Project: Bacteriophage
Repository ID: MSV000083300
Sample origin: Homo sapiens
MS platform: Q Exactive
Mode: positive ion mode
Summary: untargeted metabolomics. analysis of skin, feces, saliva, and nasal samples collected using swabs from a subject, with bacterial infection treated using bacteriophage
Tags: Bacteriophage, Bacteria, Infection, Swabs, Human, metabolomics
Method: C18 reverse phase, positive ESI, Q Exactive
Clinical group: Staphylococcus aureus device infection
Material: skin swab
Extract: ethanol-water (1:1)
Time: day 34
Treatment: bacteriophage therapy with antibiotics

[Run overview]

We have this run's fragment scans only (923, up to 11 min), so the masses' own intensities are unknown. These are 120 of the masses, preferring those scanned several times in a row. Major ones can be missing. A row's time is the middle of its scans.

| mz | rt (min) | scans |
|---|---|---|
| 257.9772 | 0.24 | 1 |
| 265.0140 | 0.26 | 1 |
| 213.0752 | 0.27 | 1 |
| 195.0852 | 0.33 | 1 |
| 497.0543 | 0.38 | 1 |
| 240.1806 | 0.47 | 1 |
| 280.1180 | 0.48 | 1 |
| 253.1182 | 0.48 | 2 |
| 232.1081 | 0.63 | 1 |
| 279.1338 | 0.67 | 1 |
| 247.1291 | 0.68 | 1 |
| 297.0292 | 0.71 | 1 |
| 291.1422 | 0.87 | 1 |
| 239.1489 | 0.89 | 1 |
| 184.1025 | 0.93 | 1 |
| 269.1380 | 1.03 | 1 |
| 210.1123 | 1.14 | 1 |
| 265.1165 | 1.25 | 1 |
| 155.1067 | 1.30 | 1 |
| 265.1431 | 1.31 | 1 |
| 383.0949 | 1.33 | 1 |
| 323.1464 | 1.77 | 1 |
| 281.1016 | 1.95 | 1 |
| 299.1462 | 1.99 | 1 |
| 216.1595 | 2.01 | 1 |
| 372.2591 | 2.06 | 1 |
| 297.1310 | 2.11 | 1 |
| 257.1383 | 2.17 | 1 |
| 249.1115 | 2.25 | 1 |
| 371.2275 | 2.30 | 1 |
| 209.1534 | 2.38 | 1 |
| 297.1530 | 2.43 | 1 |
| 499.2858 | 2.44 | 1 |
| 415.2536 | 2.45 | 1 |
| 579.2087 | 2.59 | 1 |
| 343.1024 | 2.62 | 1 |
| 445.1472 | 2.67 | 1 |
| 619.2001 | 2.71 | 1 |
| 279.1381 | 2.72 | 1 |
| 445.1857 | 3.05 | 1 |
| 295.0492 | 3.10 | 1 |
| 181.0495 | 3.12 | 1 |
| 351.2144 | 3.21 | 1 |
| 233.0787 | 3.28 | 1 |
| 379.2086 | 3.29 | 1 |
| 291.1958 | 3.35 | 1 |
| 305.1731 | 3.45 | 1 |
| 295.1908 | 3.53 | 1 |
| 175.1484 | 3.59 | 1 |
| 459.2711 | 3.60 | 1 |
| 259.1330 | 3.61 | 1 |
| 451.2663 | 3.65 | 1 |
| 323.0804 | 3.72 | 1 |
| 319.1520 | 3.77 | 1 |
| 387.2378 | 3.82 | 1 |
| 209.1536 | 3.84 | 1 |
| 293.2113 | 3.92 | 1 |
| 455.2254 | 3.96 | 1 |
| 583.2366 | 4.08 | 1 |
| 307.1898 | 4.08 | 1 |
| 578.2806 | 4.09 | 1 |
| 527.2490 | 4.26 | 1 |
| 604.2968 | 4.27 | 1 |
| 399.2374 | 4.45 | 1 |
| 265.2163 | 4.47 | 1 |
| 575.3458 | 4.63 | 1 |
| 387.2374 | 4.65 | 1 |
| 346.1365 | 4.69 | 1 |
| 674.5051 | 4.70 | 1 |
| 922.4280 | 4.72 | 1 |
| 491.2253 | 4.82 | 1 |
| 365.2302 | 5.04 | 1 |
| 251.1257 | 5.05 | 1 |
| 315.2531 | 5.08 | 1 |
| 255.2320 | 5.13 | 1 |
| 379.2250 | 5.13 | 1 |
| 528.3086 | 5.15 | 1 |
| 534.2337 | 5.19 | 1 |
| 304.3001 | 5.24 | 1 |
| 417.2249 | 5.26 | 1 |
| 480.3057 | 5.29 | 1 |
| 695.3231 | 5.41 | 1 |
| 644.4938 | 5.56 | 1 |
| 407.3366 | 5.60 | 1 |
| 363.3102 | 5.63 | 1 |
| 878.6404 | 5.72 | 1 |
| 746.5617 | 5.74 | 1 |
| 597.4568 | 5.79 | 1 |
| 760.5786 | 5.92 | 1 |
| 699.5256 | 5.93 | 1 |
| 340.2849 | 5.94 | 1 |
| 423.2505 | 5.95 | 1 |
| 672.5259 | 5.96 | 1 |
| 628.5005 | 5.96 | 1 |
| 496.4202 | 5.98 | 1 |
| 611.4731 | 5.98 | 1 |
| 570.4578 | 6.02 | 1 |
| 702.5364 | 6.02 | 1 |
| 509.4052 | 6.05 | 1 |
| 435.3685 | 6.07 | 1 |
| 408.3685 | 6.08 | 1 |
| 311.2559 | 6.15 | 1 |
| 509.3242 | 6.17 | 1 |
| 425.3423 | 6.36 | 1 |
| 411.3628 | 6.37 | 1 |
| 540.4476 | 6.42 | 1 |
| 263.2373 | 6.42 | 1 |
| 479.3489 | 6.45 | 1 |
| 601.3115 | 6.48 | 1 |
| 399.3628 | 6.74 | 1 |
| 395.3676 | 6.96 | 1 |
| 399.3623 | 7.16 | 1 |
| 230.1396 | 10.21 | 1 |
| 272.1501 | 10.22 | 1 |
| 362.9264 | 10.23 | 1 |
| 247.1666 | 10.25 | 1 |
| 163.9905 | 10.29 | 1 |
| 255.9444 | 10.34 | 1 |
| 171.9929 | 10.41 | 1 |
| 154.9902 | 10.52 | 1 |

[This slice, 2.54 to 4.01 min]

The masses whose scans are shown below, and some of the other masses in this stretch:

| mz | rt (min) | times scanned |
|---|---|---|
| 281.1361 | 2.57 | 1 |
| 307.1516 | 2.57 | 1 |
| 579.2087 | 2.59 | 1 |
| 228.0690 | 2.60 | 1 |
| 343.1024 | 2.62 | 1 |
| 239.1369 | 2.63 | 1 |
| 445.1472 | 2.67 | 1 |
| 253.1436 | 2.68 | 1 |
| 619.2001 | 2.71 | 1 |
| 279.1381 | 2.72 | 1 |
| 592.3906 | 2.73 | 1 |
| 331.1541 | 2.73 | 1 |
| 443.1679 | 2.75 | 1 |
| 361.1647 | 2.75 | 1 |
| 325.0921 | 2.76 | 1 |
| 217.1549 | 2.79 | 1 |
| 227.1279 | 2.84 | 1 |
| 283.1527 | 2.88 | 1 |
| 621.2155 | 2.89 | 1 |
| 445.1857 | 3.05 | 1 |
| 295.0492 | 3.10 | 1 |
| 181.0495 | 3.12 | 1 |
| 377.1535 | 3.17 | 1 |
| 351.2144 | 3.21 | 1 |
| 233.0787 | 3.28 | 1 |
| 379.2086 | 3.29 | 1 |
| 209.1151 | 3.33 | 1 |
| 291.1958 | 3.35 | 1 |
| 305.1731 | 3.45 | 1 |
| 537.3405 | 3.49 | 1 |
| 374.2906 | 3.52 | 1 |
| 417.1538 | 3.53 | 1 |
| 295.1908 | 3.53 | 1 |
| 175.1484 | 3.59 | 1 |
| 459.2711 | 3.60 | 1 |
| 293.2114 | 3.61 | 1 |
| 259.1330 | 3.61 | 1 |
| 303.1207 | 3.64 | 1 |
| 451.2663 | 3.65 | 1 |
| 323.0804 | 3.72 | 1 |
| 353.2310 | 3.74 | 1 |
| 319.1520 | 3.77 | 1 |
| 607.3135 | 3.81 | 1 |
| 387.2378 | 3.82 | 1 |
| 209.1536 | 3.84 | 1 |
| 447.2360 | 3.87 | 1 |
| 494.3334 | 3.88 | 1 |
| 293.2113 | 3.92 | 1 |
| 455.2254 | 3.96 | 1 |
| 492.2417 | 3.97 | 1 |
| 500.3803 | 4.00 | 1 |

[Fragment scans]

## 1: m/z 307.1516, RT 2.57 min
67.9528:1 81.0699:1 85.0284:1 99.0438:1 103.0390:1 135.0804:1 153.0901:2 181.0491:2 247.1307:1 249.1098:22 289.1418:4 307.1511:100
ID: Ion C15H24NaO5+, likely [M+Na]+ of C15H24O5; structure open.
Peak assignments:
81.0699 C6H9+
85.0284 C4H5O2+
99.0438 C5H7O2+
103.0390 C4H7O3+
135.0804 C9H11O+
181.0491 C9H9O4+
247.1307 C13H20NaO3+ loss of C2H4O2
249.1098 C12H18NaO4+ loss of C3H6O
289.1418 C15H22NaO4+ loss of H2O
307.1511 precursor

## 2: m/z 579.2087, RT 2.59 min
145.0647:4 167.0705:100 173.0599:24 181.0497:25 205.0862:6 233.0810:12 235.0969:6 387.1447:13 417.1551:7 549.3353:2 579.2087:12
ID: Ion formula C28H35O13+; adduct and structure open.
Possible structures for C28H36O14 [M+H-H2O]+ (probability):
COc1cc(C2OCC3(OC4OC(CO)C(O)C(O)C4O)C(c4cc(OC)c(O)c(OC)c4)OCC23)cc(OC)c1O 0.15
none of these 0.85
Peak assignments:
145.0647 C10H9O+
167.0705 C9H11O3+
173.0599 C11H9O2+
181.0497 C9H9O4+
205.0862 C12H13O3+
233.0810 C13H13O4+
235.0969 C13H15O4+
387.1447 C21H23O7+
417.1551 C22H25O8+
579.2087 precursor

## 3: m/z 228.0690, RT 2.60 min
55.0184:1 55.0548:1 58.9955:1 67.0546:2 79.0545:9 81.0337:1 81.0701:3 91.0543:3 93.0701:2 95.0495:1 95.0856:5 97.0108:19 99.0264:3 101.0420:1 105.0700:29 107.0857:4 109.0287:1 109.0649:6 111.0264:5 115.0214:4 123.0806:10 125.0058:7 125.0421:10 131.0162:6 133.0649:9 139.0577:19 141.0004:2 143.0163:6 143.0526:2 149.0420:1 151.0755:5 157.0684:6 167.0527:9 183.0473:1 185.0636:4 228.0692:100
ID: Ion formula probably C10H14NO3S+.
Peak assignments:
58.9955 C2H3S+
67.0546 C5H7+
79.0545 C6H7+
81.0701 C6H9+
91.0543 C7H7+
93.0701 C7H9+
95.0495 C6H7O+
95.0856 C7H11+
97.0108 C5H5S+
99.0264 C5H7S+
105.0700 C8H9+
107.0857 C8H11+
109.0287 C6H5O2+
109.0649 C7H9O+
111.0264 C6H7S+
115.0214 C5H7OS+
123.0806 C8H11O+
125.0058 C6H5OS+
125.0421 C7H9S+
131.0162 C5H7O2S+ loss of C5H7NO
133.0649 C9H9O+ loss of CH5NO2S
139.0577 C8H11S+ loss of C2H3NO3
141.0004 C6H5O2S+ loss of C4H9NO
143.0163 C6H7O2S+ loss of C4H7NO
143.0526 C7H11OS+ loss of C3H3NO2
151.0755 C9H11O2+ loss of CH3NOS
157.0684 C8H13OS+ loss of C2HNO2
167.0527 C9H11OS+ loss of CH3NO2
185.0636 C9H13O2S+ loss of HNCO
228.0692 precursor

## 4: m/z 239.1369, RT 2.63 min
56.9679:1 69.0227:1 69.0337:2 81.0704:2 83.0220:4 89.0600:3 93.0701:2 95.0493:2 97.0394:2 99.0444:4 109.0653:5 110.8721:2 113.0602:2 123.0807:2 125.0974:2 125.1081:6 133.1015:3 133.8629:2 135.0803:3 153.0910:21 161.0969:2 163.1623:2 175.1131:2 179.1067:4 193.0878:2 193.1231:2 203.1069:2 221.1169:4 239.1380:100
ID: Ion C10H20N2NaO3+, likely [M+Na]+ of C10H20N2O3; structure open. This ion alone may not settle the call.
Peak assignments:
69.0337 C4H5O+
81.0704 C6H9+
89.0600 C4H9O2+
93.0701 C7H9+
95.0493 C6H7O+
97.0394 C4H5N2O+
99.0444 C5H7O2+
109.0653 C7H9O+
113.0602 C6H9O2+
123.0807 C8H11O+
125.1081 C7H13N2+
135.0803 C9H11O+
153.0910 C9H13O2+
239.1380 precursor

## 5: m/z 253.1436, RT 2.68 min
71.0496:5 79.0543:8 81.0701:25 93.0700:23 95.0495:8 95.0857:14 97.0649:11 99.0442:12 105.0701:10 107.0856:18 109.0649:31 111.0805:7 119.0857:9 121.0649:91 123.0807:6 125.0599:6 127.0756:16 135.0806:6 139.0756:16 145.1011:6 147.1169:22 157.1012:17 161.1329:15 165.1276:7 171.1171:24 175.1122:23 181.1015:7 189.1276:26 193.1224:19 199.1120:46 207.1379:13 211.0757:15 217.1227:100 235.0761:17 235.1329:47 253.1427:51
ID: Ion formula C14H21O4+; adduct and structure open.
Peak assignments:
71.0496 C4H7O+
79.0543 C6H7+
81.0701 C6H9+
93.0700 C7H9+
95.0495 C6H7O+
95.0857 C7H11+
97.0649 C6H9O+
99.0442 C5H7O2+
105.0701 C8H9+
107.0856 C8H11+
109.0649 C7H9O+
111.0805 C7H11O+
119.0857 C9H11+
121.0649 C8H9O+
123.0807 C8H11O+
125.0599 C7H9O2+
127.0756 C7H11O2+
135.0806 C9H11O+
139.0756 C8H11O2+
145.1011 C11H13+
147.1169 C11H15+
157.1012 C12H13+
161.1329 C12H17+ loss of C2H4O4
165.1276 C11H17O+ loss of C3H4O3
171.1171 C13H15+
175.1122 C12H15O+ loss of C2H6O3
181.1015 C14H13+
189.1276 C13H17O+ loss of CH2O2 + H2O
193.1224 C12H17O2+ loss of C2H4O2
199.1120 C14H15O+ loss of 3 H2O
207.1379 C13H19O2+ loss of CH2O2
217.1227 C14H17O2+ loss of 2 H2O
235.1329 C14H19O3+ loss of H2O
253.1427 precursor

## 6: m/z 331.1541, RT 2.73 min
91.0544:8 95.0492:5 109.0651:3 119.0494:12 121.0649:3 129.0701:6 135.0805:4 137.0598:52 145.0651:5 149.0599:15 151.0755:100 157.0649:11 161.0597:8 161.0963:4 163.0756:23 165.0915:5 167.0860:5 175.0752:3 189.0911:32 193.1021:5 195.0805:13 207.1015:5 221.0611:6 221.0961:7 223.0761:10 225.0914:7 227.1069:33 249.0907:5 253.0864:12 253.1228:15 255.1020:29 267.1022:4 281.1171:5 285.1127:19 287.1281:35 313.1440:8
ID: Ion formula C19H23O5+; adduct and structure open.
Peak assignments:
91.0544 C7H7+
95.0492 C6H7O+
119.0494 C8H7O+
129.0701 C10H9+
135.0805 C9H11O+
137.0598 C8H9O2+
145.0651 C10H9O+
149.0599 C9H9O2+
151.0755 C9H11O2+
157.0649 C11H9O+
161.0597 C10H9O2+
163.0756 C10H11O2+
165.0915 C10H13O2+
167.0860 C13H11+
189.0911 C12H13O2+
193.1021 C15H13+
195.0805 C14H11O+
207.1015 C12H15O3+
221.0961 C16H13O+
225.0914 C15H13O2+
227.1069 C15H15O2+
249.0907 C17H13O2+
253.0864 C16H13O3+
253.1228 C17H17O2+ loss of C2H6O3
255.1020 C16H15O3+ loss of C3H8O2
267.1022 C17H15O3+
281.1171 C18H17O3+
285.1127 C17H17O4+ loss of C2H6O
287.1281 C17H19O4+ loss of C2H4O
313.1440 C19H21O4+ loss of H2O

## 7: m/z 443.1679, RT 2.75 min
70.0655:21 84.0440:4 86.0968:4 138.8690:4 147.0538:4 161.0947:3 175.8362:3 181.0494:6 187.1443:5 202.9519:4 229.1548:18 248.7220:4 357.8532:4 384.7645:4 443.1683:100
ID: Fragments with one fitting formula: 86.0968 C5H12N+, 84.0440 C4H6NO+, 70.0655 C4H8N+.

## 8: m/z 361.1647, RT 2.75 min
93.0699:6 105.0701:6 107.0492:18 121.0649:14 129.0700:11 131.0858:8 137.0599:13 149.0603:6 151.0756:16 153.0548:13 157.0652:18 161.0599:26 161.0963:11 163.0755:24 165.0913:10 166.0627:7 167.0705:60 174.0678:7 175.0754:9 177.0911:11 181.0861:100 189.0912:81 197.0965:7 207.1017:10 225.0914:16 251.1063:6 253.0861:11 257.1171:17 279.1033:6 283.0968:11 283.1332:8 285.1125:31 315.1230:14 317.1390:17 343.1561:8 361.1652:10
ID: Ion formula C20H25O6+; adduct and structure open.
Peak assignments:
93.0699 C7H9+
105.0701 C8H9+
107.0492 C7H7O+
121.0649 C8H9O+
129.0700 C10H9+
131.0858 C10H11+
137.0599 C8H9O2+
149.0603 C9H9O2+
151.0756 C9H11O2+
153.0548 C8H9O3+
157.0652 C11H9O+
161.0599 C10H9O2+
161.0963 C11H13O+
163.0755 C10H11O2+
165.0913 C10H13O2+
167.0705 C9H11O3+
175.0754 C11H11O2+
177.0911 C11H13O2+
181.0861 C10H13O3+
189.0912 C12H13O2+
197.0965 C14H13O+
207.1017 C12H15O3+
225.0914 C15H13O2+
251.1063 C17H15O2+
257.1171 C16H17O3+
283.0968 C17H15O4+
283.1332 C18H19O3+ loss of C2H6O3
285.1125 C17H17O4+ loss of C3H8O2
315.1230 C18H19O5+ loss of C2H6O
317.1390 C18H21O5+ loss of C2H4O
361.1652 precursor

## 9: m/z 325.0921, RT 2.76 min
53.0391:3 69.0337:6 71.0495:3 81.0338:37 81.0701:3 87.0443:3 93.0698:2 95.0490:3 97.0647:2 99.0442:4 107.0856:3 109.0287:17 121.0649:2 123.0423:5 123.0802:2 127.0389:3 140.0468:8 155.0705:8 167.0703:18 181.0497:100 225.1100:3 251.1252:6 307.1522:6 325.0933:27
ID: Ion formula C15H17O8+; adduct and structure open.
Possible structures for C15H20O10 [M+H-2H2O]+ (probability):
COc1cc(C(=O)OCC2OC(O)C(O)C(O)C2O)cc(OC)c1O 0.28
none of these 0.72
Peak assignments:
69.0337 C4H5O+
81.0338 C5H5O+
99.0442 C5H7O2+
109.0287 C6H5O2+
155.0705 C8H11O3+
167.0703 C9H11O3+
181.0497 C9H9O4+
325.0933 precursor

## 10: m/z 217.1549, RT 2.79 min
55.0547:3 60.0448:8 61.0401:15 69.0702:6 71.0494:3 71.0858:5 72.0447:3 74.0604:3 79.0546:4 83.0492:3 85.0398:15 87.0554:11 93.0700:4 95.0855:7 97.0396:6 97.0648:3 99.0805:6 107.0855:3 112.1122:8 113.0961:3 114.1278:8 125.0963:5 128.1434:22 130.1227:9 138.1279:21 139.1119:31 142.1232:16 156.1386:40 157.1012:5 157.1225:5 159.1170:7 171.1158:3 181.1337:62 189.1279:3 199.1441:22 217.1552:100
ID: Ion formula C10H21N2O3+; adduct and structure open.
Peak assignments:
55.0547 C4H7+
60.0448 C2H6NO+
69.0702 C5H9+
71.0494 C4H7O+
71.0858 C5H11+
72.0447 C3H6NO+
74.0604 C3H8NO+
79.0546 C6H7+
83.0492 C5H7O+
85.0398 C3H5N2O+
87.0554 C3H7N2O+
93.0700 C7H9+
95.0855 C7H11+
97.0396 C4H5N2O+
97.0648 C6H9O+
99.0805 C6H11O+
107.0855 C8H11+
112.1122 C7H14N+
113.0961 C7H13O+
114.1278 C7H16N+
125.0963 C8H13O+ loss of C2H8N2O2
128.1434 C8H18N+ loss of C2H3NO3
130.1227 C7H16NO+ loss of C3H5NO2
138.1279 C9H16N+ loss of CH5NO3
139.1119 C9H15O+ loss of CH6N2O2
142.1232 C8H16NO+ loss of C2H5NO2
156.1386 C9H18NO+ loss of CH3NO2
157.1225 C9H17O2+ loss of CH4N2O
181.1337 C10H17N2O+ loss of 2 H2O
199.1441 C10H19N2O2+ loss of H2O
217.1552 precursor

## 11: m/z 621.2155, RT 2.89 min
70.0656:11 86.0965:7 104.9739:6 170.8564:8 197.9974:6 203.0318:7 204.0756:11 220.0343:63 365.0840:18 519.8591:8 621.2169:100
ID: Fragments with one fitting formula: 86.0965 C5H12N+, 70.0656 C4H8N+.

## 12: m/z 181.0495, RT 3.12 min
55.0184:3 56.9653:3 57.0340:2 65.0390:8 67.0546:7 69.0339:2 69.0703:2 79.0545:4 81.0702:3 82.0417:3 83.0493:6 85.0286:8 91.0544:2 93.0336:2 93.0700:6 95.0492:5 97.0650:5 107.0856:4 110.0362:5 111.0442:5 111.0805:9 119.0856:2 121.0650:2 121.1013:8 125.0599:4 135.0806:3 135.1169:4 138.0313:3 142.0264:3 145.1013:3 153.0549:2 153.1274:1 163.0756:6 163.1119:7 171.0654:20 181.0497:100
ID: [M+H-H2O]+ of C9H10O5; best candidate, uncertain: Syringic acid, COc1cc(C(=O)O)cc(OC)c1O.
Possible structures for C9H10O5 [M+H-H2O]+ (probability):
Syringic acid, COc1cc(C(=O)O)cc(OC)c1O 0.55
3-Hydroxy-4,5-dimethoxybenzoic acid, COc1cc(C(=O)O)cc(O)c1OC 0.05
none of these 0.40
Peak assignments:
55.0184 C3H3O+
57.0340 C3H5O+
65.0390 C5H5+
67.0546 C5H7+
69.0339 C4H5O+
79.0545 C6H7+
81.0702 C6H9+ loss of C3O4
83.0493 C5H7O+ loss of C4H2O3
85.0286 C4H5O2+ loss of C5H4O2
91.0544 C7H7+ loss of C2H2O4
93.0336 C6H5O+ loss of C3H4O3
93.0700 C7H9+ loss of C2O4
95.0492 C6H7O+ loss of C3H2O3
97.0650 C6H9O+ loss of C3O3
110.0362 C6H6O2+•
111.0442 C6H7O2+ loss of C3H2O2
125.0599 C7H9O2+ loss of C2O2
138.0313 C7H6O3+•
142.0264 C6H6O4+•
153.0549 C8H9O3+ loss of CO
181.0497 precursor

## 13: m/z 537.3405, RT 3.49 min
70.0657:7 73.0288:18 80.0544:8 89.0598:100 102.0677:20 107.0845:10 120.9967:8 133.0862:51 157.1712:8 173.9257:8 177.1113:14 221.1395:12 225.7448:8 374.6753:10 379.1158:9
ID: Fragments with one fitting formula: 133.0862 C6H13O3+, 89.0598 C4H9O2+, 73.0288 C3H5O2+, 70.0657 C4H8N+.

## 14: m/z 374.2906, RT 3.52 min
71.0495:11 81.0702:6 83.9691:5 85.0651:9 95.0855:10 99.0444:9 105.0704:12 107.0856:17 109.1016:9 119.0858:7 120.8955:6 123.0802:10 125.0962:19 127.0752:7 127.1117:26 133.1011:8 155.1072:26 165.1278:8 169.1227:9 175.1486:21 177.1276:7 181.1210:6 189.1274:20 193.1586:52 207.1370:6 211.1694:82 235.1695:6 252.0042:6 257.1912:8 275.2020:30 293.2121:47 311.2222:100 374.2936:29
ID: Tentative formulas, best first: C20H40NO5+ 0.88. Under C20H40NO5+: fragment formulas: 311.2222 C18H31O4+, 293.2121 C18H29O3+, 257.1912 C18H25O+, 211.1694 C13H23O2+, 193.1586 C13H21O+, 189.1274 C13H17O+, 177.1276 C12H17O+, 175.1486 C13H19+, 169.1227 C10H17O2+, 165.1278 C11H17O+, 155.1072 C9H15O2+, 133.1011 C10H13+, 127.1117 C8H15O+, 127.0752 C7H11O2+, 125.0962 C8H13O+, 123.0802 C8H11O+, 119.0858 C9H11+, 109.1016 C8H13+, 107.0856 C8H11+, 105.0704 C8H9+, 99.0444 C5H7O2+, 95.0855 C7H11+, 85.0651 C5H9O+, 81.0702 C6H9+, 71.0495 C4H7O+.

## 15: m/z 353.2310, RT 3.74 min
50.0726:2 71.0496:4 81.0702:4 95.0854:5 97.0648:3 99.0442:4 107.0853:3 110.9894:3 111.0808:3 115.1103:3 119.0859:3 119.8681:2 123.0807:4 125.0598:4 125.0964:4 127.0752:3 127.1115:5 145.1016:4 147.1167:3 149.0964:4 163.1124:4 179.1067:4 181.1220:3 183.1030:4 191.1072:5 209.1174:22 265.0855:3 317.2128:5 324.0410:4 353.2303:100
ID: Fragments with one fitting formula: 163.1124 C11H15O+, 149.0964 C10H13O+, 147.1167 C11H15+, 145.1016 C11H13+, 127.1115 C8H15O+, 127.0752 C7H11O2+, 125.0964 C8H13O+, 125.0598 C7H9O2+, 123.0807 C8H11O+, 119.0859 C9H11+, 111.0808 C7H11O+, 107.0853 C8H11+, 99.0442 C5H7O2+, 97.0648 C6H9O+, 95.0854 C7H11+, 81.0702 C6H9+, 71.0496 C4H7O+.

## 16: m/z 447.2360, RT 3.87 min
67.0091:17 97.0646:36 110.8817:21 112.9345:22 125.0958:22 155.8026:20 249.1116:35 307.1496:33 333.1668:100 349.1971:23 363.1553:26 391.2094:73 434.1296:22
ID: Ion formula probably C23H36NaO7+.
Peak assignments:
97.0646 C6H9O+
125.0958 C8H13O+
249.1116 C14H17O4+
333.1668 C17H26NaO5+
391.2094 C20H32NaO6+ loss of C3H4O

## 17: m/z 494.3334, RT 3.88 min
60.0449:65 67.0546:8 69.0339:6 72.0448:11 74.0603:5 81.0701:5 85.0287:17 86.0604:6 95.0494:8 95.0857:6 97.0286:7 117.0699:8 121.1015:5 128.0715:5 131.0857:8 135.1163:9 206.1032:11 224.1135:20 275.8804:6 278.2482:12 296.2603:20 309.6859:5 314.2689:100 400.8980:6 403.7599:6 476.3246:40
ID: Ion C24H48NO9+, likely [M+H]+ of C24H47NO9; structure open.
Peak assignments:
60.0449 C2H6NO+
67.0546 C5H7+
69.0339 C4H5O+
72.0448 C3H6NO+
74.0603 C3H8NO+
81.0701 C6H9+
85.0287 C4H5O2+
86.0604 C4H8NO+
95.0494 C6H7O+
95.0857 C7H11+
97.0286 C5H5O2+
117.0699 C9H9+
121.1015 C9H13+
128.0715 C6H10NO2+
131.0857 C10H11+
135.1163 C10H15+
206.1032 C8H16NO5+
224.1135 C8H18NO6+
314.2689 C18H36NO3+

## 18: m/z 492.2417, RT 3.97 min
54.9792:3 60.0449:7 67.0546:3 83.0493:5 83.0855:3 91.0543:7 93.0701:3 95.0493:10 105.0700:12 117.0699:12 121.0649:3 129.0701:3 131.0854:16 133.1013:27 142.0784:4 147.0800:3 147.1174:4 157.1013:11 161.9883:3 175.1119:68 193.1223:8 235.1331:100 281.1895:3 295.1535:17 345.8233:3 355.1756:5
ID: Ion C22H38NO11+, likely [M+NH4]+ of C22H34O11; structure open.
Peak assignments:
83.0493 C5H7O+
91.0543 C7H7+
95.0493 C6H7O+
105.0700 C8H9+
117.0699 C9H9+
131.0854 C10H11+
133.1013 C10H13+
157.1013 C12H13+
175.1119 C12H15O+
193.1223 C12H17O2+
235.1331 C14H19O3+
295.1535 C16H23O5+
355.1756 C18H27O7+

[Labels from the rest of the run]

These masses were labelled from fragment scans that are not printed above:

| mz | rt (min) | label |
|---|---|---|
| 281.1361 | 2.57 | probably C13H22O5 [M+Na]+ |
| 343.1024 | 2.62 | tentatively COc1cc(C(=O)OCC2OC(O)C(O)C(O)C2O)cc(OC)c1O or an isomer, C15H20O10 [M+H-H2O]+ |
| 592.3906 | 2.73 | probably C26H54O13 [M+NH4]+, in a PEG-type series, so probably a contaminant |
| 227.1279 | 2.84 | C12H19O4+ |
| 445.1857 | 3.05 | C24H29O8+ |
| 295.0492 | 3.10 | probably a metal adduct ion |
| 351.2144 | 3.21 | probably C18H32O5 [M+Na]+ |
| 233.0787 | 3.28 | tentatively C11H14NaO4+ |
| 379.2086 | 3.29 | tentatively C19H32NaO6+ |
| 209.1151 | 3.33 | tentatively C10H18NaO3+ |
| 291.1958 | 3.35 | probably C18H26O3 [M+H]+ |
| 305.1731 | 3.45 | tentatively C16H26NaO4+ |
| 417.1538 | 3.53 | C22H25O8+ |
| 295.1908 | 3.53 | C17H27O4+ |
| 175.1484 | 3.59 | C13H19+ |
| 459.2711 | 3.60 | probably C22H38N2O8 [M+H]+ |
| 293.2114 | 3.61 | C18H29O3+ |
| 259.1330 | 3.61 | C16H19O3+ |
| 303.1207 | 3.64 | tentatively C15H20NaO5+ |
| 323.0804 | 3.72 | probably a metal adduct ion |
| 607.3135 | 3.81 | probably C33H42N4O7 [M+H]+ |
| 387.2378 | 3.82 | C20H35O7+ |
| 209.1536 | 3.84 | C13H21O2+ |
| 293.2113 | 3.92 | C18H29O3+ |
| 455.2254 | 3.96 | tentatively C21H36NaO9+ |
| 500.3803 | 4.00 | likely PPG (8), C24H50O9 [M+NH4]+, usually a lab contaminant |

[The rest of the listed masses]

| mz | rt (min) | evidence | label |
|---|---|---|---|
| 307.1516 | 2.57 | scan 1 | probably C15H24O5 [M+Na]+ |
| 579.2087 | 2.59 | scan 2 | C28H35O13+ |
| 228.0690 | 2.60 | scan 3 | tentatively C10H14NO3S+ |
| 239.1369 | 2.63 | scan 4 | probably C10H20N2O3 [M+Na]+ |
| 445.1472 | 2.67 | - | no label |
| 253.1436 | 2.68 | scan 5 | C14H21O4+ |
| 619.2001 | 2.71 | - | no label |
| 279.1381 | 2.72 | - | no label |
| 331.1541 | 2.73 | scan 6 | C19H23O5+ |
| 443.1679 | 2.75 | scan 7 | no label |
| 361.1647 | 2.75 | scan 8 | C20H25O6+ |
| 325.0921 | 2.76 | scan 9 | C15H17O8+ |
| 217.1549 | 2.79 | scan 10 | C10H21N2O3+ |
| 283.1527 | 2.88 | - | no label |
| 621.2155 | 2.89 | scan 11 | no label |
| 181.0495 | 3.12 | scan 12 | tentatively Syringic acid, C9H10O5 [M+H-H2O]+ |
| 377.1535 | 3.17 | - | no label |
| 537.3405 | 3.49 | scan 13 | no label |
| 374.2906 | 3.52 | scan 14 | no label |
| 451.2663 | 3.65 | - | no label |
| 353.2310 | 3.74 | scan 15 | no label |
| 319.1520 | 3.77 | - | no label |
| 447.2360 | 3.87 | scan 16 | tentatively C23H36NaO7+ |
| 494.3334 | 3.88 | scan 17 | probably C24H47NO9 [M+H]+ |
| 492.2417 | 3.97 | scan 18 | probably C22H34O11 [M+NH4]+ |